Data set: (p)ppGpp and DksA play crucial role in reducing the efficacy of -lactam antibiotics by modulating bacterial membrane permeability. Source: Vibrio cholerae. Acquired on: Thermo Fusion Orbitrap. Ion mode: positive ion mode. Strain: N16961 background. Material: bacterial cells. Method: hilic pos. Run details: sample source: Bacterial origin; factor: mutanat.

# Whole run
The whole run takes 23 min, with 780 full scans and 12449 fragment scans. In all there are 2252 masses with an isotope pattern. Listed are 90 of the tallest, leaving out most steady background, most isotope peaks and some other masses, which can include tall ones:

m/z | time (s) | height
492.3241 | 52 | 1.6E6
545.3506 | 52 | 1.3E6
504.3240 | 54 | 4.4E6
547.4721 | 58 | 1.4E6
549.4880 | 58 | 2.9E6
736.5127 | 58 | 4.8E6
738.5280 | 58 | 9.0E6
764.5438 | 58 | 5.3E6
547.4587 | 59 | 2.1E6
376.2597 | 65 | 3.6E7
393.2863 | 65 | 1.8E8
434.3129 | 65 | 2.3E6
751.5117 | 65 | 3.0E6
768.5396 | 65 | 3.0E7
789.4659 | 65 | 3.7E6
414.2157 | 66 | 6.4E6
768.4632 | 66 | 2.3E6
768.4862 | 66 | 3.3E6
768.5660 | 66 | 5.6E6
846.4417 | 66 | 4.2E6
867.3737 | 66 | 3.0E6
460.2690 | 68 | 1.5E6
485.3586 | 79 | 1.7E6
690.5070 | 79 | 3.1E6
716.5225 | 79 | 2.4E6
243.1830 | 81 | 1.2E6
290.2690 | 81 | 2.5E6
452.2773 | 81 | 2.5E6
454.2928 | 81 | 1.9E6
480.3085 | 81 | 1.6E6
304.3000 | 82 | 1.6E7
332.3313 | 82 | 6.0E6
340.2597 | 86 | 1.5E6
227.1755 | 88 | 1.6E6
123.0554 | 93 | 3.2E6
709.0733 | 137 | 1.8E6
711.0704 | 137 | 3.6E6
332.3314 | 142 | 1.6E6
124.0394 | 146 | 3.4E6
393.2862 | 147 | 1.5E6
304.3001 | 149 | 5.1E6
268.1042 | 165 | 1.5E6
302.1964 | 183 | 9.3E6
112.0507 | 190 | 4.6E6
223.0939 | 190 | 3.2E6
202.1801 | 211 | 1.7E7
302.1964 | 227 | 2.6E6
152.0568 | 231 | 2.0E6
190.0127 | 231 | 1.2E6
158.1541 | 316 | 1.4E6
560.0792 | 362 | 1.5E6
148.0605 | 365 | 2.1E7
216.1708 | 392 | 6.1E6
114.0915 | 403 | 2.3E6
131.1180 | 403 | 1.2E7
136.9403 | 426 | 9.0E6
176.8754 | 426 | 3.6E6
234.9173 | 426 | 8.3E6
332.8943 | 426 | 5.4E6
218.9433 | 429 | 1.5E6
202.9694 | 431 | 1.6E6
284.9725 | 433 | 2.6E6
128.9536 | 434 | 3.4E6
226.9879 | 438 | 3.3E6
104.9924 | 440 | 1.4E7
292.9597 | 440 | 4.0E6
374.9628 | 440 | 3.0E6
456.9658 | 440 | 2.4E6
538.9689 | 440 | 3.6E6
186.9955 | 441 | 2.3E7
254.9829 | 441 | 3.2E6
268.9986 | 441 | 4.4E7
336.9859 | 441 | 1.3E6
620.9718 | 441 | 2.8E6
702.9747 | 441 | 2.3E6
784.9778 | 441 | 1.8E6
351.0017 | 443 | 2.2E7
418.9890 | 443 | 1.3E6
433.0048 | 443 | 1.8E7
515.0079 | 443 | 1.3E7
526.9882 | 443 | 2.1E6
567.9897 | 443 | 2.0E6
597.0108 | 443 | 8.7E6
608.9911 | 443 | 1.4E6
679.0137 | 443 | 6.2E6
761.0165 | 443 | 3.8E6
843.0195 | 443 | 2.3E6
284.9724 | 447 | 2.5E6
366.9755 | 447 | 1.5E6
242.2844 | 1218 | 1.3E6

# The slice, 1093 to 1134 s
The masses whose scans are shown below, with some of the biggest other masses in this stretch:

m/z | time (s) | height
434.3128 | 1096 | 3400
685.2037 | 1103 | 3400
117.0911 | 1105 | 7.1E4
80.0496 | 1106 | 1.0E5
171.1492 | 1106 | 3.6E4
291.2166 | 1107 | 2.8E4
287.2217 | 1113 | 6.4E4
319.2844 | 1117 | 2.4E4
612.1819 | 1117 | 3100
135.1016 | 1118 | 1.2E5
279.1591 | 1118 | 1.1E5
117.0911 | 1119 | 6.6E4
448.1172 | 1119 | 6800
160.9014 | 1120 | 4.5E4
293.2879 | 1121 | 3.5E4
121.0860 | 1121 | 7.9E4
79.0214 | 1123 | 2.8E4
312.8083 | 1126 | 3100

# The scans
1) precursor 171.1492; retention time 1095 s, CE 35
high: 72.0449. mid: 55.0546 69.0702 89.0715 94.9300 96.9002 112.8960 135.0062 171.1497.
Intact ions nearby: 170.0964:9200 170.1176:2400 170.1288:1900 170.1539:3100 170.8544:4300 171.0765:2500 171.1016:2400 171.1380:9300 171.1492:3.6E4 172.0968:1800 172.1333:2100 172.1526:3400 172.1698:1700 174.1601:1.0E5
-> Fragments: 72.0449 C3H6NO+, 55.0546 C4H7+. [M+H]+ of C9H18N2O; best candidate, uncertain: 3-Cyclohexyl-1,1-dimethylurea, CN(C)C(=O)NC1CCCCC1.
Possible structures for C9H18N2O [M+H]+ (probability): 3-Cyclohexyl-1,1-dimethylurea, CN(C)C(=O)NC1CCCCC1 (0.59); N,N,4,4,6-pentamethyl-5,6-dihydro-1,3-oxazin-2-amine, CC1CC(C)(C)N=C(N(C)C)O1 (0.05); not listed (0.36)

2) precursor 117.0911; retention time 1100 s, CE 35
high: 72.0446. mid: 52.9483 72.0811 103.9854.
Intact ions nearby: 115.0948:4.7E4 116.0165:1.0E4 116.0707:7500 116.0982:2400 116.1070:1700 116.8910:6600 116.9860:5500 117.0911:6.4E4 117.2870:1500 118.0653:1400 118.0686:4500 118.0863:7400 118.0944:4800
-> Likely formula C6H12O2 ([M+H]+, ion C6H13O2+). Much of the strong signal is not assigned to this ion.

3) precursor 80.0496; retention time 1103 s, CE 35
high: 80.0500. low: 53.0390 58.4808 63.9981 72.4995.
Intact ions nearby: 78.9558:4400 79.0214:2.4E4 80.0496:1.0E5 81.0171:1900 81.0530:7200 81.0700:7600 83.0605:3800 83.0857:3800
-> Losses from the precursor: HCN to 53.0390. Composition C5H6N+; not identified further. May be an in-source fragment.

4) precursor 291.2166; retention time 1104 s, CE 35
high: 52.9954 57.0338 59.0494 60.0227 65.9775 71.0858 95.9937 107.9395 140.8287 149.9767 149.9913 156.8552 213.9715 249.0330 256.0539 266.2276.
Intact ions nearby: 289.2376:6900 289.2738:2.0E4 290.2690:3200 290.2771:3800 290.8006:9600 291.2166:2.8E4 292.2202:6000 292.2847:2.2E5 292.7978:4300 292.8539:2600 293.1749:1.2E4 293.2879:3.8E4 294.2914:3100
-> Ion formula probably C15H31O5+. A better scan would help confirm this. Much of the strong signal is not assigned to this ion.

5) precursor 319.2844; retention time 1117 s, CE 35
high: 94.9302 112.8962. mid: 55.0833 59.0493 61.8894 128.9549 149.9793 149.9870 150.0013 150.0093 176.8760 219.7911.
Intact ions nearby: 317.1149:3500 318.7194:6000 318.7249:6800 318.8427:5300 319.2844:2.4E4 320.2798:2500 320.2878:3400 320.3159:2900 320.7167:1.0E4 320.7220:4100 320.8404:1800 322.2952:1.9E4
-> Ion formula probably C18H39O4+. This ion alone may not settle the call. Much of the strong signal is not assigned to this ion.

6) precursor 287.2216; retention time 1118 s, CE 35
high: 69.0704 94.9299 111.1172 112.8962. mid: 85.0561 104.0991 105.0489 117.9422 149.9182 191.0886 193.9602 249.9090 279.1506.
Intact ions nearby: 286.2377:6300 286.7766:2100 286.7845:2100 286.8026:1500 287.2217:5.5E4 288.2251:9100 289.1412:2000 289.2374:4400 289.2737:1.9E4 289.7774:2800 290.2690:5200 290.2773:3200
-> Ion formula probably C16H31O4+. A better scan would help confirm this. Much of the strong signal is not assigned to this ion.

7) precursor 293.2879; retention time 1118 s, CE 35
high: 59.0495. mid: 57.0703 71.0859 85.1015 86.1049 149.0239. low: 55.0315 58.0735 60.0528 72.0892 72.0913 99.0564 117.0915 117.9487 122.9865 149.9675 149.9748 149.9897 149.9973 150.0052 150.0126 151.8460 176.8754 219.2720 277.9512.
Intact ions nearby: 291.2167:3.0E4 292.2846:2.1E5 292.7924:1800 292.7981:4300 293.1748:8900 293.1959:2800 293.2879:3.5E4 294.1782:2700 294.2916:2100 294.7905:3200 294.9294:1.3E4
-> Likely formula C16H34O3 ([M+NH4]+, ion C16H38NO3+). The selected precursor is its M+1 isotope peak.

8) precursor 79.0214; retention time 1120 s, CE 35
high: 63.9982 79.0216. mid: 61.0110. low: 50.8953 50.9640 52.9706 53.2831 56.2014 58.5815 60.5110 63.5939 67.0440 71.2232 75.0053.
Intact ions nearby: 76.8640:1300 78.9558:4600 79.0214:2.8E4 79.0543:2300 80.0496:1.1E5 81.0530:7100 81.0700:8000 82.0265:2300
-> Losses from the precursor: H2O to 61.0110. [M+H]+ of C2H6OS; best candidate, uncertain: Dimethyl sulfoxide, C[S+](C)[O-].

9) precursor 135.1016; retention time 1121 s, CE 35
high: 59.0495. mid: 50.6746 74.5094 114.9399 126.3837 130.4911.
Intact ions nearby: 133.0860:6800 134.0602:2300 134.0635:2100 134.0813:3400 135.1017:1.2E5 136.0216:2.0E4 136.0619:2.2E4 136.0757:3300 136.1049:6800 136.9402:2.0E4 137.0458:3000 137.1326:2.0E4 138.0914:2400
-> Composition C6H15O3+; not identified further. A better scan would help confirm this. Much of the strong signal is not assigned to this ion.

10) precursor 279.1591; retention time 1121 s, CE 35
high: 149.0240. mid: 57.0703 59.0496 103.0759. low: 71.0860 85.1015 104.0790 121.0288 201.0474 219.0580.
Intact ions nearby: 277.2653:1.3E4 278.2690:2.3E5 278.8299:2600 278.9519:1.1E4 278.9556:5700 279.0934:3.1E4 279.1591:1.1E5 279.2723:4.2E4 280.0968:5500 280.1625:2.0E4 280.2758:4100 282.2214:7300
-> Assigned product ions: 149.0240 C8H5O3+, 59.0496 C3H7O+, 57.0703 C4H9+. Likely formula C16H22O4 ([M+H]+, ion C16H23O4+). Class: Benzene and substituted derivatives.

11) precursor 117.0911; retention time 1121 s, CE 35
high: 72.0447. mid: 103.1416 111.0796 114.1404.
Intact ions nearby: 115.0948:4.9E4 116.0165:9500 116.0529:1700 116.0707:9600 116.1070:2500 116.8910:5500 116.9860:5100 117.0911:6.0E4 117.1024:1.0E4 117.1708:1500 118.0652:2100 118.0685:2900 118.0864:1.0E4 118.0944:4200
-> Likely formula C6H12O2 ([M+H]+, ion C6H13O2+). Much of the strong signal is not assigned to this ion.

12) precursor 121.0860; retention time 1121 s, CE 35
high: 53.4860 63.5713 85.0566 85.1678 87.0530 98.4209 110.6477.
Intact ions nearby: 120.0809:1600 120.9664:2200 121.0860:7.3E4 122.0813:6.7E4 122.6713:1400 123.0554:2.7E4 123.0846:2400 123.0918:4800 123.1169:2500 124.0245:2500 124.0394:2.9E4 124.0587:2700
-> Ion formula probably C5H13O3+. A better scan would help confirm this. Much of the strong signal is not assigned to this ion.

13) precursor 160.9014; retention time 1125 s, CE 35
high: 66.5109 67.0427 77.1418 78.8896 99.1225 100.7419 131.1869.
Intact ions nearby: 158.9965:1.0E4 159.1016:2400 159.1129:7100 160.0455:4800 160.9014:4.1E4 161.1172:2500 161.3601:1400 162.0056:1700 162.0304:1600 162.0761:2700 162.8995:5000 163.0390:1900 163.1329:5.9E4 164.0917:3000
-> Reads as inorganic or metal-containing ion. A better scan would help confirm this.

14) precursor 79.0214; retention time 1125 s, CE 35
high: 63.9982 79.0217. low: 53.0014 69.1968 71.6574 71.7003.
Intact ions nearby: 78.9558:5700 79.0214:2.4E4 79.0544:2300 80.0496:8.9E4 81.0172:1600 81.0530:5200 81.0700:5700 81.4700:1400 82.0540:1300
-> Likely Dimethyl sulfoxide, C[S+](C)[O-] (C2H6OS, [M+H]+). A better scan would help confirm this.
Possible structures for C2H6OS [M+H]+ (probability): Dimethyl sulfoxide, C[S+](C)[O-] (0.73); 2-Mercaptoethanol, OCCS (0.10); 1-sulfanylethanol, CC(O)S (0.04); not listed (0.13)

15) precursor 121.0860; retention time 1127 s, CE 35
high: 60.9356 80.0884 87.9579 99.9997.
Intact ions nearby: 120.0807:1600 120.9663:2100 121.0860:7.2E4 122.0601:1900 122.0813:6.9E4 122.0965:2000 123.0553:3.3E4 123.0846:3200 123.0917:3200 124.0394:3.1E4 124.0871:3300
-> Likely formula C5H12O3 ([M+H]+, ion C5H13O3+). Much of the strong signal is not assigned to this ion.

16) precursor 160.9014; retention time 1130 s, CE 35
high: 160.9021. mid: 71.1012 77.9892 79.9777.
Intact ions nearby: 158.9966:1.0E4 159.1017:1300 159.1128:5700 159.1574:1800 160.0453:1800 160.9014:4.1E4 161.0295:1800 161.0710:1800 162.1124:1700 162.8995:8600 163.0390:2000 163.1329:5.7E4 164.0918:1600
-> Reads as inorganic or metal-containing ion. A better scan would help confirm this.

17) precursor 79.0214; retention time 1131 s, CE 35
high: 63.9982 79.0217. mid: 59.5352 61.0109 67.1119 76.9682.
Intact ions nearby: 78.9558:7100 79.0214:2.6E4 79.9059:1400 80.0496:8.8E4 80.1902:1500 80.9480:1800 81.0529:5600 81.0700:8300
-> Losses from the precursor: H2O to 61.0109. Composition C2H7OS+; not identified further.
Possible structures for C2H6OS [M+H]+ (probability): Dimethyl sulfoxide, C[S+](C)[O-] (0.10); 2-Mercaptoethanol, OCCS (0.05); not listed (0.85)

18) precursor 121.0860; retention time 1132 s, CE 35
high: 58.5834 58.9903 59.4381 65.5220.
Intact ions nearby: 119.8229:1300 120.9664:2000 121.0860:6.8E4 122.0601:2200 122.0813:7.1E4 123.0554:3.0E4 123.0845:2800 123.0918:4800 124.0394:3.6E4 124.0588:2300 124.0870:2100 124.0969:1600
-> Composition C5H13O3+; not identified further. A better scan would help confirm this. Much of the strong signal is not assigned to this ion.

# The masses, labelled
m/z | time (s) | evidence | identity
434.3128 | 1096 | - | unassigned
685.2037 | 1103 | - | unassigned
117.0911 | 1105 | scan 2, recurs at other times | probably C6H12O2 [M+H]+ (the spectrum may be mixed) (perhaps background, or a peak's tail)
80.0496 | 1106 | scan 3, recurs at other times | C5H6N+ (perhaps background, or a peak's tail)
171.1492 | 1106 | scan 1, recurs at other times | tentatively 3-Cyclohexyl-1,1-dimethylurea, C9H18N2O [M+H]+ (perhaps background, or a peak's tail)
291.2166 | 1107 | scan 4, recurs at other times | tentatively C15H31O5+ (the spectrum may be mixed) (perhaps background, or a peak's tail)
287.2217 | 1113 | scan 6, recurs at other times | tentatively C16H31O4+ (the spectrum may be mixed) (perhaps background, or a peak's tail)
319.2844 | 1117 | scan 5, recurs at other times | tentatively C18H39O4+ (the spectrum may be mixed) (perhaps background, or a peak's tail)
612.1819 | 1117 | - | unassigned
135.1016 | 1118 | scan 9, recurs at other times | probably C6H15O3+ (the spectrum may be mixed) (perhaps background, or a peak's tail)
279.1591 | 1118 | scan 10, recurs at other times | probably C16H22O4 [M+H]+ (perhaps background, or a peak's tail)
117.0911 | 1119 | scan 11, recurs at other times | probably C6H12O2 [M+H]+ (the spectrum may be mixed) (perhaps background, or a peak's tail)
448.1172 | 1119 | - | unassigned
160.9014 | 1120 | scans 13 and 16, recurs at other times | probably an inorganic or metal-containing ion (perhaps background, or a peak's tail)
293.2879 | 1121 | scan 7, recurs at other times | perhaps an isotope peak of C16H38NO3+ (perhaps background, or a peak's tail)
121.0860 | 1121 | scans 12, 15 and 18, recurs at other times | probably C5H12O3 [M+H]+ (the spectrum may be mixed) (perhaps background, or a peak's tail)
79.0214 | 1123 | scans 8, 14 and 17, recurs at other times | likely Dimethyl sulfoxide, C2H6OS [M+H]+, usually a lab contaminant (perhaps background, or a peak's tail)
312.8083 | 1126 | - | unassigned